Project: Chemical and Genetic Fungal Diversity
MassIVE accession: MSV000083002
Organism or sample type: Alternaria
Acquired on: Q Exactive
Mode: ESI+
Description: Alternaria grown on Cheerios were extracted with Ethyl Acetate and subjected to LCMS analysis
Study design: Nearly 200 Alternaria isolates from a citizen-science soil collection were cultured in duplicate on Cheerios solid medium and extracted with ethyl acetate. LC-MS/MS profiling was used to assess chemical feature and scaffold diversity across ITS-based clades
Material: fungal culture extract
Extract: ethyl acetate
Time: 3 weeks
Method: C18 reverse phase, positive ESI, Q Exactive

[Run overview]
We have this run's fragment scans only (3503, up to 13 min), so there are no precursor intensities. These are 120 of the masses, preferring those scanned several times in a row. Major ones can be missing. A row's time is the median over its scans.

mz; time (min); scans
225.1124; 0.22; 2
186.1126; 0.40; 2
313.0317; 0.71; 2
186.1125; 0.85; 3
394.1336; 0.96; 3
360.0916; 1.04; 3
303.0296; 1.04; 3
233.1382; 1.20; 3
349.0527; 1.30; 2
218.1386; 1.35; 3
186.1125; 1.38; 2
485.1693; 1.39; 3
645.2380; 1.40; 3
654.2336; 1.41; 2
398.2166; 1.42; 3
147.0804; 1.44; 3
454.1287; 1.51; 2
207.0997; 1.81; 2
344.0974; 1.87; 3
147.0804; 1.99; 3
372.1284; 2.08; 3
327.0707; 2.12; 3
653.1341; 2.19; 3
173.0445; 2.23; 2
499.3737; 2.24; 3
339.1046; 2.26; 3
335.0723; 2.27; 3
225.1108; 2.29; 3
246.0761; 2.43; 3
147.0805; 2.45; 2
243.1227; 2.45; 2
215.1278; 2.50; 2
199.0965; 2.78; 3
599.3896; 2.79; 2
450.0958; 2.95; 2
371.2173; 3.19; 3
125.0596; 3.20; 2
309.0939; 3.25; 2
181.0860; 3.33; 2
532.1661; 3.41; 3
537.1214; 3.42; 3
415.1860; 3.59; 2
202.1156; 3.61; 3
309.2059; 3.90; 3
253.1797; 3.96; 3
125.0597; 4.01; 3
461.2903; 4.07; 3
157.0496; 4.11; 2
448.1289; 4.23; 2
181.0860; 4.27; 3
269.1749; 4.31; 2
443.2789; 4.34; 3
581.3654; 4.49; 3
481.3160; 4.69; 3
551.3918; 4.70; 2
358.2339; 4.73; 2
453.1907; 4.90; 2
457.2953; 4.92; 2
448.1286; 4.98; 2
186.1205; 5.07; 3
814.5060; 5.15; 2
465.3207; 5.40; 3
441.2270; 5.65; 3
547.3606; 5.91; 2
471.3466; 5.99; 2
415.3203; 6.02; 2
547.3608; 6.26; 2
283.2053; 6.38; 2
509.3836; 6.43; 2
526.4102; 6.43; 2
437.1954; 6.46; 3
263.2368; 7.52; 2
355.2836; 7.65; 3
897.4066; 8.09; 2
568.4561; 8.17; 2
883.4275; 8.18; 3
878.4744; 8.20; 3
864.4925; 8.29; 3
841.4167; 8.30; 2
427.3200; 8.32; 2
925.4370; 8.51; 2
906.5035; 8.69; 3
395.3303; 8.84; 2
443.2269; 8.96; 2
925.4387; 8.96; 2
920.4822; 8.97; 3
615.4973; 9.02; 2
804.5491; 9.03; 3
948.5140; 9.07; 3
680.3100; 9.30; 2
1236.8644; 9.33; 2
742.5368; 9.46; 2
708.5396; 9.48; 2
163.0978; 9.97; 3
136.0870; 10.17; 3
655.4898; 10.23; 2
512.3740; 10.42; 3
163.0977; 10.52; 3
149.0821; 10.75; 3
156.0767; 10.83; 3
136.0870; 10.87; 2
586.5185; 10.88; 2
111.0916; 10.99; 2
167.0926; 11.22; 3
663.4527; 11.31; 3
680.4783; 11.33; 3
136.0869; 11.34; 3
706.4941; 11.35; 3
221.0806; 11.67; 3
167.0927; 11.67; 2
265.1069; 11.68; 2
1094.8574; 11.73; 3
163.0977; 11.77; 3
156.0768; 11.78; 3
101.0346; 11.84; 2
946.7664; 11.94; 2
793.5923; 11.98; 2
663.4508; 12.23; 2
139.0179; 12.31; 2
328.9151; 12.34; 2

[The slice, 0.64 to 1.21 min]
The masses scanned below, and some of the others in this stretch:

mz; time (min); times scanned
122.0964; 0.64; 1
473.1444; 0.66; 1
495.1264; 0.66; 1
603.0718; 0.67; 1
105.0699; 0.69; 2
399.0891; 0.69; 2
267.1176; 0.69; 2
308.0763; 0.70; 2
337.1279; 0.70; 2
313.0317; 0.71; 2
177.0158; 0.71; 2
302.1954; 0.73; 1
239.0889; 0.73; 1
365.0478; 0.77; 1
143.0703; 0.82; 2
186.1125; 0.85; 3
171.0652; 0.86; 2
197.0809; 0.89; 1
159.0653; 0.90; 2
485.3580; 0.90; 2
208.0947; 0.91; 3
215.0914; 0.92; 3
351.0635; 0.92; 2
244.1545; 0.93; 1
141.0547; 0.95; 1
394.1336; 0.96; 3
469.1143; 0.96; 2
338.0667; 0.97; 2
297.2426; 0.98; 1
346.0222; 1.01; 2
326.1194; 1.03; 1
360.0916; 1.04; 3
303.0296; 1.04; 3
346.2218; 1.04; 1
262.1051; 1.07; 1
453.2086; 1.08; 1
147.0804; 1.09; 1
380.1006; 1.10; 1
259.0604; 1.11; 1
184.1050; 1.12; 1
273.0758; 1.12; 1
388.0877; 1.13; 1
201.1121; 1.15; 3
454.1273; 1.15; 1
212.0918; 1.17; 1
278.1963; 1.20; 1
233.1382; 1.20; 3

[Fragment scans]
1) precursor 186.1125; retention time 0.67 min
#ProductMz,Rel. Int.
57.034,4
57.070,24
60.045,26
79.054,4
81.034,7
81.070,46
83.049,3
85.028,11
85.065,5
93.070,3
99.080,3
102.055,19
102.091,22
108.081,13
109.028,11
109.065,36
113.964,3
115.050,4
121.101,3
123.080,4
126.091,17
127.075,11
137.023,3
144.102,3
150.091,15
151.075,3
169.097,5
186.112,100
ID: Composition C9H16NO3+; not identified further.
Peak formulas, by exact mass: 186.112 precursor | 151.075 C9H11O2+ | 150.091 C9H12NO+ | 144.102 C7H14NO2+ | 127.075 C7H11O2+ | 126.091 C7H12NO+ | 123.080 C8H11O+ | 109.065 C7H9O+ | 109.028 C6H5O2+ | 108.081 C7H10N+ | 102.091 C5H12NO+ | 102.055 C4H8NO2+ | 99.080 C6H11O+ | 93.070 C7H9+ | 85.065 C5H9O+ | 85.028 C4H5O2+ | 83.049 C5H7O+ | 81.070 C6H9+ | 81.034 C5H5O+ | 79.054 C6H7+ | 60.045 C2H6NO+ | 57.070 C4H9+ | 57.034 C3H5O+

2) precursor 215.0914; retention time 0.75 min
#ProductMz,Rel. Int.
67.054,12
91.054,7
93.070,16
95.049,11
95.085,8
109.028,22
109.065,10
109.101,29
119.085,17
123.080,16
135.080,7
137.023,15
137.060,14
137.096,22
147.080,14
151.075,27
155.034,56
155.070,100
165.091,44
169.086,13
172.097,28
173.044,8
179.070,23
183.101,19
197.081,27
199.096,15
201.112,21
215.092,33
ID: Likely formula C10H14O5 ([M+H]+, ion C10H15O5+).
Peak formulas, by exact mass: 215.092 precursor | 197.081 C10H13O4+ | 179.070 C10H11O3+ | 173.044 C7H9O5+ | 169.086 C9H13O3+ | 155.070 C8H11O3+ | 155.034 C7H7O4+ | 151.075 C9H11O2+ | 137.096 C9H13O+ | 137.060 C8H9O2+ | 137.023 C7H5O3+ | 135.080 C9H11O+ | 123.080 C8H11O+ | 119.085 C9H11+ | 109.101 C8H13+ | 109.065 C7H9O+ | 109.028 C6H5O2+ | 95.085 C7H11+ | 95.049 C6H7O+ | 93.070 C7H9+ | 91.054 C7H7+ | 67.054 C5H7+

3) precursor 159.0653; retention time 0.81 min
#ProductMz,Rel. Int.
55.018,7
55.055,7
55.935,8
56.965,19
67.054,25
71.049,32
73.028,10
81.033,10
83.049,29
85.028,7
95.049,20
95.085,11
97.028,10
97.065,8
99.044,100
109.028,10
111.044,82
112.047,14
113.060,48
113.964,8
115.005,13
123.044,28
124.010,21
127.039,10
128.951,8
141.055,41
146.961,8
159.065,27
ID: Composition C7H11O4+; not identified further.
Peak formulas, by exact mass: 159.065 precursor | 141.055 C7H9O3+ | 127.039 C6H7O3+ | 123.044 C7H7O2+ | 113.060 C6H9O2+ | 111.044 C6H7O2+ | 109.028 C6H5O2+ | 99.044 C5H7O2+ | 97.065 C6H9O+ | 97.028 C5H5O2+ | 95.049 C6H7O+ | 85.028 C4H5O2+ | 83.049 C5H7O+ | 81.033 C5H5O+ | 73.028 C3H5O2+ | 71.049 C4H7O+ | 67.054 C5H7+ | 55.055 C4H7+ | 55.018 C3H3O+

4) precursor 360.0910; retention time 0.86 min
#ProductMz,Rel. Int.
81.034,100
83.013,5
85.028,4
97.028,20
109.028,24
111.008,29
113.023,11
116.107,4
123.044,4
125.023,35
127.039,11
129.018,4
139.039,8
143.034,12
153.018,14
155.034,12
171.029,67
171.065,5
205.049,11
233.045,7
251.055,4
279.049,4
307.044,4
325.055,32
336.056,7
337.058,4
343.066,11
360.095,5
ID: Likely formula C14H14O10 ([M+NH4]+, ion C14H18NO10+).
Peak formulas, by exact mass: 360.095 precursor | 343.066 C14H15O10+ | 325.055 C14H13O9+ | 251.055 C12H11O6+ | 233.045 C12H9O5+ | 205.049 C11H9O4+ | 171.065 C8H11O4+ | 171.029 C7H7O5+ | 155.034 C7H7O4+ | 153.018 C7H5O4+ | 143.034 C6H7O4+ | 139.039 C7H7O3+ | 129.018 C5H5O4+ | 127.039 C6H7O3+ | 125.023 C6H5O3+ | 113.023 C5H5O3+ | 111.008 C5H3O3+ | 109.028 C6H5O2+ | 97.028 C5H5O2+ | 83.013 C4H3O2+ | 81.034 C5H5O+

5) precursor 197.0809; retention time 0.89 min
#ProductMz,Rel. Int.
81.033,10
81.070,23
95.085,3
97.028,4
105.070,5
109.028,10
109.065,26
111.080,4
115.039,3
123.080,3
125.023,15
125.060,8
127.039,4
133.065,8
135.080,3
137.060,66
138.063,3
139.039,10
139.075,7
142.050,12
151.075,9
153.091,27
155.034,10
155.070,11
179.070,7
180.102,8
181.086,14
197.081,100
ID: Composition C10H13O4+; not identified further.
Peak formulas, by exact mass: 197.081 precursor | 179.070 C10H11O3+ | 155.070 C8H11O3+ | 155.034 C7H7O4+ | 153.091 C9H13O2+ | 151.075 C9H11O2+ | 139.075 C8H11O2+ | 139.039 C7H7O3+ | 137.060 C8H9O2+ | 135.080 C9H11O+ | 133.065 C9H9O+ | 127.039 C6H7O3+ | 125.060 C7H9O2+ | 125.023 C6H5O3+ | 123.080 C8H11O+ | 115.039 C5H7O3+ | 111.080 C7H11O+ | 109.065 C7H9O+ | 109.028 C6H5O2+ | 105.070 C8H9+ | 97.028 C5H5O2+ | 95.085 C7H11+ | 81.070 C6H9+ | 81.033 C5H5O+

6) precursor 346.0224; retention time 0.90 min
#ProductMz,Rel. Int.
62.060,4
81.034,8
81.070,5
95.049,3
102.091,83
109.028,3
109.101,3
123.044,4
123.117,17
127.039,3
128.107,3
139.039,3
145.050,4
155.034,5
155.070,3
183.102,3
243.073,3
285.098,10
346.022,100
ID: Fragments with one fitting formula: 155.034 C7H7O4+, 123.117 C9H15+, 102.091 C5H12NO+, 81.070 C6H9+, 81.034 C5H5O+, 62.060 C2H8NO+. No confident formula. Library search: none.

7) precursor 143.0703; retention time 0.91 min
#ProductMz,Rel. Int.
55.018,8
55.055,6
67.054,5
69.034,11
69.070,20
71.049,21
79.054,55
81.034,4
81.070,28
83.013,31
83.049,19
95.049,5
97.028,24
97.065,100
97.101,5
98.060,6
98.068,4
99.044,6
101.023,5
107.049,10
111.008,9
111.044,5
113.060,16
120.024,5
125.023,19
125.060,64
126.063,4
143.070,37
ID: Composition C7H11O3+; not identified further.
Peak formulas, by exact mass: 143.070 precursor | 125.060 C7H9O2+ | 113.060 C6H9O2+ | 111.044 C6H7O2+ | 107.049 C7H7O+ | 101.023 C4H5O3+ | 99.044 C5H7O2+ | 97.065 C6H9O+ | 97.028 C5H5O2+ | 95.049 C6H7O+ | 83.049 C5H7O+ | 83.013 C4H3O2+ | 81.070 C6H9+ | 79.054 C6H7+ | 71.049 C4H7O+ | 69.070 C5H9+ | 69.034 C4H5O+ | 67.054 C5H7+ | 55.055 C4H7+ | 55.018 C3H3O+

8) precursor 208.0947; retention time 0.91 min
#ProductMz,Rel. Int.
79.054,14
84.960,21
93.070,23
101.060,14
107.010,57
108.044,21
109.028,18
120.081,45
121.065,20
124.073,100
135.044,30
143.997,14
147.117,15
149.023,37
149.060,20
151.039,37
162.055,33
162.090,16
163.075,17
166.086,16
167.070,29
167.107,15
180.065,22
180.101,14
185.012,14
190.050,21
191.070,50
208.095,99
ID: Best ion formula, uncertain: C9H15NNaO3+. Another ion of the same compound would help confirm this.
Peak formulas, by exact mass: 208.095 precursor | 167.070 C9H11O3+ | 166.086 C9H12NO2+ | 149.060 C9H9O2+ | 135.044 C8H7O2+ | 124.073 C5H11NNaO+ | 121.065 C8H9O+ | 120.081 C8H10N+ | 109.028 C6H5O2+ | 108.044 C6H6NO+ | 107.010 C4H4NaO2+ | 101.060 C5H9O2+ | 93.070 C7H9+ | 79.054 C6H7+

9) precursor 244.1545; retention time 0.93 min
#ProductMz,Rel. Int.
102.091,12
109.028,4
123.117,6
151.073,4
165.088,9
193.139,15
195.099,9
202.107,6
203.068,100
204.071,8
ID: Composition C12H22NO4+; not identified further. This scan alone may not settle the call. Some main peaks are unassigned, so the spectrum may be mixed.

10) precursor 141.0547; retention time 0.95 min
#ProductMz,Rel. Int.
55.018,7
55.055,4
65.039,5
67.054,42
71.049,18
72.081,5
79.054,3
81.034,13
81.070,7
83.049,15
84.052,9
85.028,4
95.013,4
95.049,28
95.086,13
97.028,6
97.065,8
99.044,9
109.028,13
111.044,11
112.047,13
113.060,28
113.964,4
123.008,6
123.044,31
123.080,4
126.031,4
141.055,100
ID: Composition C7H9O3+; not identified further.
Peak formulas, by exact mass: 141.055 precursor | 126.031 C6H6O3+• | 123.044 C7H7O2+ | 113.060 C6H9O2+ | 111.044 C6H7O2+ | 109.028 C6H5O2+ | 99.044 C5H7O2+ | 97.065 C6H9O+ | 97.028 C5H5O2+ | 95.049 C6H7O+ | 95.013 C5H3O2+ | 85.028 C4H5O2+ | 83.049 C5H7O+ | 81.034 C5H5O+ | 79.054 C6H7+ | 71.049 C4H7O+ | 67.054 C5H7+ | 65.039 C5H5+ | 55.055 C4H7+ | 55.018 C3H3O+

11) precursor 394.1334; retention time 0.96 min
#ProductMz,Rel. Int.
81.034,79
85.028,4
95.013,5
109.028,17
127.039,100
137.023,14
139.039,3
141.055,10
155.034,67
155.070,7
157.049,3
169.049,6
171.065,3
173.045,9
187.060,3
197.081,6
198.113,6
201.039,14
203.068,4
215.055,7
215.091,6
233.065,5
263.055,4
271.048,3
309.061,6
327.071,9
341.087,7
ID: Likely formula C15H20O11 ([M+NH4]+, ion C15H24NO11+).
Peak formulas, by exact mass: 341.087 C15H17O9+ | 327.071 C14H15O9+ | 309.061 C14H13O8+ | 233.065 C9H13O7+ | 215.091 C10H15O5+ | 215.055 C9H11O6+ | 201.039 C8H9O6+ | 198.113 C10H16NO3+ | 197.081 C10H13O4+ | 173.045 C7H9O5+ | 169.049 C8H9O4+ | 155.070 C8H11O3+ | 155.034 C7H7O4+ | 141.055 C7H9O3+ | 137.023 C7H5O3+ | 127.039 C6H7O3+ | 109.028 C6H5O2+ | 95.013 C5H3O2+ | 81.034 C5H5O+

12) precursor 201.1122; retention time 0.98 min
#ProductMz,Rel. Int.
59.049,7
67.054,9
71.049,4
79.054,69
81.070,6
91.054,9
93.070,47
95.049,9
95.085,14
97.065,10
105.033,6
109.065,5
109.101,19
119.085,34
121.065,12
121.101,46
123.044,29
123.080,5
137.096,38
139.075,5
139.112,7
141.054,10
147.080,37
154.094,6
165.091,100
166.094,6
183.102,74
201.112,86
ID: Composition C10H17O4+; not identified further.
Peak formulas, by exact mass: 201.112 precursor | 183.102 C10H15O3+ | 165.091 C10H13O2+ | 147.080 C10H11O+ | 141.054 C7H9O3+ | 139.112 C9H15O+ | 139.075 C8H11O2+ | 137.096 C9H13O+ | 123.080 C8H11O+ | 123.044 C7H7O2+ | 121.065 C8H9O+ | 119.085 C9H11+ | 109.101 C8H13+ | 109.065 C7H9O+ | 105.033 C7H5O+ | 97.065 C6H9O+ | 95.085 C7H11+ | 95.049 C6H7O+ | 93.070 C7H9+ | 91.054 C7H7+ | 81.070 C6H9+ | 79.054 C6H7+ | 71.049 C4H7O+ | 67.054 C5H7+ | 59.049 C3H7O+

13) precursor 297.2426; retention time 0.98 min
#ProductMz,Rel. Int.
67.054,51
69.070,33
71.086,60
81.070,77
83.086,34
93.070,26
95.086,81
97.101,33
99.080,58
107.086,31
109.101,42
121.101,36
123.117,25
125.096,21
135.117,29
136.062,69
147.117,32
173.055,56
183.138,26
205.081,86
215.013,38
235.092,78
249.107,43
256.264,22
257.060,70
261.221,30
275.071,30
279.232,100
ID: Composition C18H33O3+; not identified further.
Peak formulas, by exact mass: 279.232 C18H31O2+ | 261.221 C18H29O+ | 183.138 C11H19O2+ | 147.117 C11H15+ | 135.117 C10H15+ | 125.096 C8H13O+ | 123.117 C9H15+ | 109.101 C8H13+ | 107.086 C8H11+ | 99.080 C6H11O+ | 97.101 C7H13+ | 95.086 C7H11+ | 93.070 C7H9+ | 83.086 C6H11+ | 81.070 C6H9+ | 71.086 C5H11+ | 69.070 C5H9+ | 67.054 C5H7+

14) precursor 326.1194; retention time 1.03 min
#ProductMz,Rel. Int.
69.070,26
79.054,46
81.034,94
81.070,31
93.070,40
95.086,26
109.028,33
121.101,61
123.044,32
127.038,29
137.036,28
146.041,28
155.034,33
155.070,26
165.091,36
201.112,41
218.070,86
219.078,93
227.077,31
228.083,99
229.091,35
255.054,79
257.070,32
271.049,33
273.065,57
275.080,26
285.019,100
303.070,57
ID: Fragments with one fitting formula: 165.091 C10H13O2+, 155.070 C8H11O3+, 155.034 C7H7O4+, 123.044 C7H7O2+, 109.028 C6H5O2+, 95.086 C7H11+, 93.070 C7H9+, 81.070 C6H9+, 81.034 C5H5O+, 79.054 C6H7+, 69.070 C5H9+. No confident formula. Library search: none.

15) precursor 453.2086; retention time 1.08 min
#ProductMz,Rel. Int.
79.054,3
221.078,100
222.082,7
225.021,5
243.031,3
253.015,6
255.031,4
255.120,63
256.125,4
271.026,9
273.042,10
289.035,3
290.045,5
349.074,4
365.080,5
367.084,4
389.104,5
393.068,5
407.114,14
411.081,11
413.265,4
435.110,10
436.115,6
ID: Best ion formula, uncertain: C21H34NaO9+.
Peak formulas, by exact mass: 255.120 C11H20NaO5+ | 221.078 C10H14NaO4+

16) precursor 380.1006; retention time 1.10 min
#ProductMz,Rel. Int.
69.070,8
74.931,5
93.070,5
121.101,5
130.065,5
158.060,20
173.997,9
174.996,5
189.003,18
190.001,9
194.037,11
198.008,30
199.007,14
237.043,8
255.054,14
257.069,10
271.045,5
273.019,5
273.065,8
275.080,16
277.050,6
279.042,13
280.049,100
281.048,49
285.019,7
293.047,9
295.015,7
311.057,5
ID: Fragments with one fitting formula: 130.065 C9H8N+, 69.070 C5H9+. No confident formula. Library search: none.

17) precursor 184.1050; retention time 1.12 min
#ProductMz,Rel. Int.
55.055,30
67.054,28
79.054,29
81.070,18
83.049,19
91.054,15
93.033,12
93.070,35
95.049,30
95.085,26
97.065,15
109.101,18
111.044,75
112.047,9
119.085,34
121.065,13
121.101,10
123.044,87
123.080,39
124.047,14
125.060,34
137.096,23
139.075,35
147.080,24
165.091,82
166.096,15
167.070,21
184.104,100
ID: Likely formula C10H14O3 ([M+H]+, ion C10H15O3+). What was isolated is the M+1 isotope of that ion.

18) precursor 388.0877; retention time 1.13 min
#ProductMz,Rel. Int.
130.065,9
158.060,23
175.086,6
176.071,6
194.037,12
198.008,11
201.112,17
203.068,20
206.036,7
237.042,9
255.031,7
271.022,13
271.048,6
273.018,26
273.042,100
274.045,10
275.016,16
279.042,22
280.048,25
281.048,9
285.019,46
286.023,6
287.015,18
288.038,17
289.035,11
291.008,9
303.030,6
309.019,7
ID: Fragments with one fitting formula: 130.065 C9H8N+. No confident formula. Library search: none.

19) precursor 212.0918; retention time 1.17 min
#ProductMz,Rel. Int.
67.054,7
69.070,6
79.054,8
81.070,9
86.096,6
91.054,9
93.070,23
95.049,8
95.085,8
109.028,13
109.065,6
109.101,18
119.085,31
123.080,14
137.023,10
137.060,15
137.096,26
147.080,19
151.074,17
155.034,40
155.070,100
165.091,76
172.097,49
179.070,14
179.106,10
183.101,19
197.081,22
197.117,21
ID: Composition C10H14NO4+; not identified further. This scan alone may not settle the call.
Peak formulas, by exact mass: 155.070 C8H11O3+ | 155.034 C7H7O4+ | 151.074 C9H11O2+ | 137.096 C9H13O+ | 137.060 C8H9O2+ | 137.023 C7H5O3+ | 123.080 C8H11O+ | 119.085 C9H11+ | 109.101 C8H13+ | 109.065 C7H9O+ | 109.028 C6H5O2+ | 95.085 C7H11+ | 95.049 C6H7O+ | 93.070 C7H9+ | 91.054 C7H7+ | 81.070 C6H9+ | 79.054 C6H7+ | 69.070 C5H9+ | 67.054 C5H7+

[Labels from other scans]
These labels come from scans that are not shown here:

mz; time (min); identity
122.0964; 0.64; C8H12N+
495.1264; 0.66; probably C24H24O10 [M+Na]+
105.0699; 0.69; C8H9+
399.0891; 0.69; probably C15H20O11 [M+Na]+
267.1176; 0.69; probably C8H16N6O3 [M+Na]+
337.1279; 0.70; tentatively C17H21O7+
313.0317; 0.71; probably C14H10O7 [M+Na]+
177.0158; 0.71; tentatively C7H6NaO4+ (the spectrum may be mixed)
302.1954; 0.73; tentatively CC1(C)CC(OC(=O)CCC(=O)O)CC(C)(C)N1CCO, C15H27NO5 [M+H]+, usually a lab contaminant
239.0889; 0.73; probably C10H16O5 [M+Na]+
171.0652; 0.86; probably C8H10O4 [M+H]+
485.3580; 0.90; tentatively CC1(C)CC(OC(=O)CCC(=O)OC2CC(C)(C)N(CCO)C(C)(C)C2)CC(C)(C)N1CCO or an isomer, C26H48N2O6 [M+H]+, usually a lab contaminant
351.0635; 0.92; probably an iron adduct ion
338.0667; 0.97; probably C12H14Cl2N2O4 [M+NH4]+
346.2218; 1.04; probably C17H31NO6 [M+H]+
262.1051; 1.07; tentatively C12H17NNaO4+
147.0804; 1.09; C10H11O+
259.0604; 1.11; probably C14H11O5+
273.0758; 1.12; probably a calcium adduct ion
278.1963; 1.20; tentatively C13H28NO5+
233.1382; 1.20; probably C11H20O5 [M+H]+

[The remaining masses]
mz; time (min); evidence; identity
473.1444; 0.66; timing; probably [M+H]+ of the molecule that gives 495.1264 (C24H24O10)
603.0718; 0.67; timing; probably [2M+Na]+ of the molecule that gives 313.0317 (C14H10O7)
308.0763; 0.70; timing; probably [M+NH4]+ of the molecule that gives 313.0317 (C14H10O7)
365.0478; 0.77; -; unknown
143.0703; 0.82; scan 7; C7H11O3+
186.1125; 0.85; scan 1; C9H16NO3+
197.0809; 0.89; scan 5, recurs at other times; C10H13O4+ (perhaps background, or a peak's tail)
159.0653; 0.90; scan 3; C7H11O4+
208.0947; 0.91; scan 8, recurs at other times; tentatively C9H15NNaO3+ (perhaps background, or a peak's tail)
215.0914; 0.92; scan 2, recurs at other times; probably C10H14O5 [M+H]+ (perhaps background, or a peak's tail)
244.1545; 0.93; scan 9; probably C12H22NO4+ (the spectrum may be mixed)
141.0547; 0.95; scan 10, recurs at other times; C7H9O3+ (perhaps background, or a peak's tail)
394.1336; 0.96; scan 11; probably C15H20O11 [M+NH4]+
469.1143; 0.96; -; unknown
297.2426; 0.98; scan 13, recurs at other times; C18H33O3+ (perhaps background, or a peak's tail)
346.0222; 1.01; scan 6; unknown
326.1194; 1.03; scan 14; unknown
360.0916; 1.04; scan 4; probably C14H14O10 [M+NH4]+
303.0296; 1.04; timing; probably [M+H-H2O]+ of the molecule that gives 338.0667 (C12H14Cl2N2O4)
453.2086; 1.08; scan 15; tentatively C21H34NaO9+
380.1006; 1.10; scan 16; unknown
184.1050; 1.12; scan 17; perhaps an isotope peak of C10H15O3+
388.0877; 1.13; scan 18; unknown
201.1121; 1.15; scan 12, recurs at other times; C10H17O4+ (perhaps background, or a peak's tail)
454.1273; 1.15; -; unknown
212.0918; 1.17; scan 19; probably C10H14NO4+

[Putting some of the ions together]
- At 0.66 min, 2 masses probably come from one molecule, C24H24O10: 495.1264 [M+Na]+ and 473.1444 [M+H]+.
- At 0.71 min, 3 masses probably come from one molecule, C14H10O7: 313.0317 [M+Na]+, 308.0763 [M+NH4]+ and 603.0718 [2M+Na]+.
- At 0.97 min, 2 masses probably come from one molecule, C12H14Cl2N2O4: 338.0667 [M+NH4]+ and 303.0296 [M+H-H2O]+.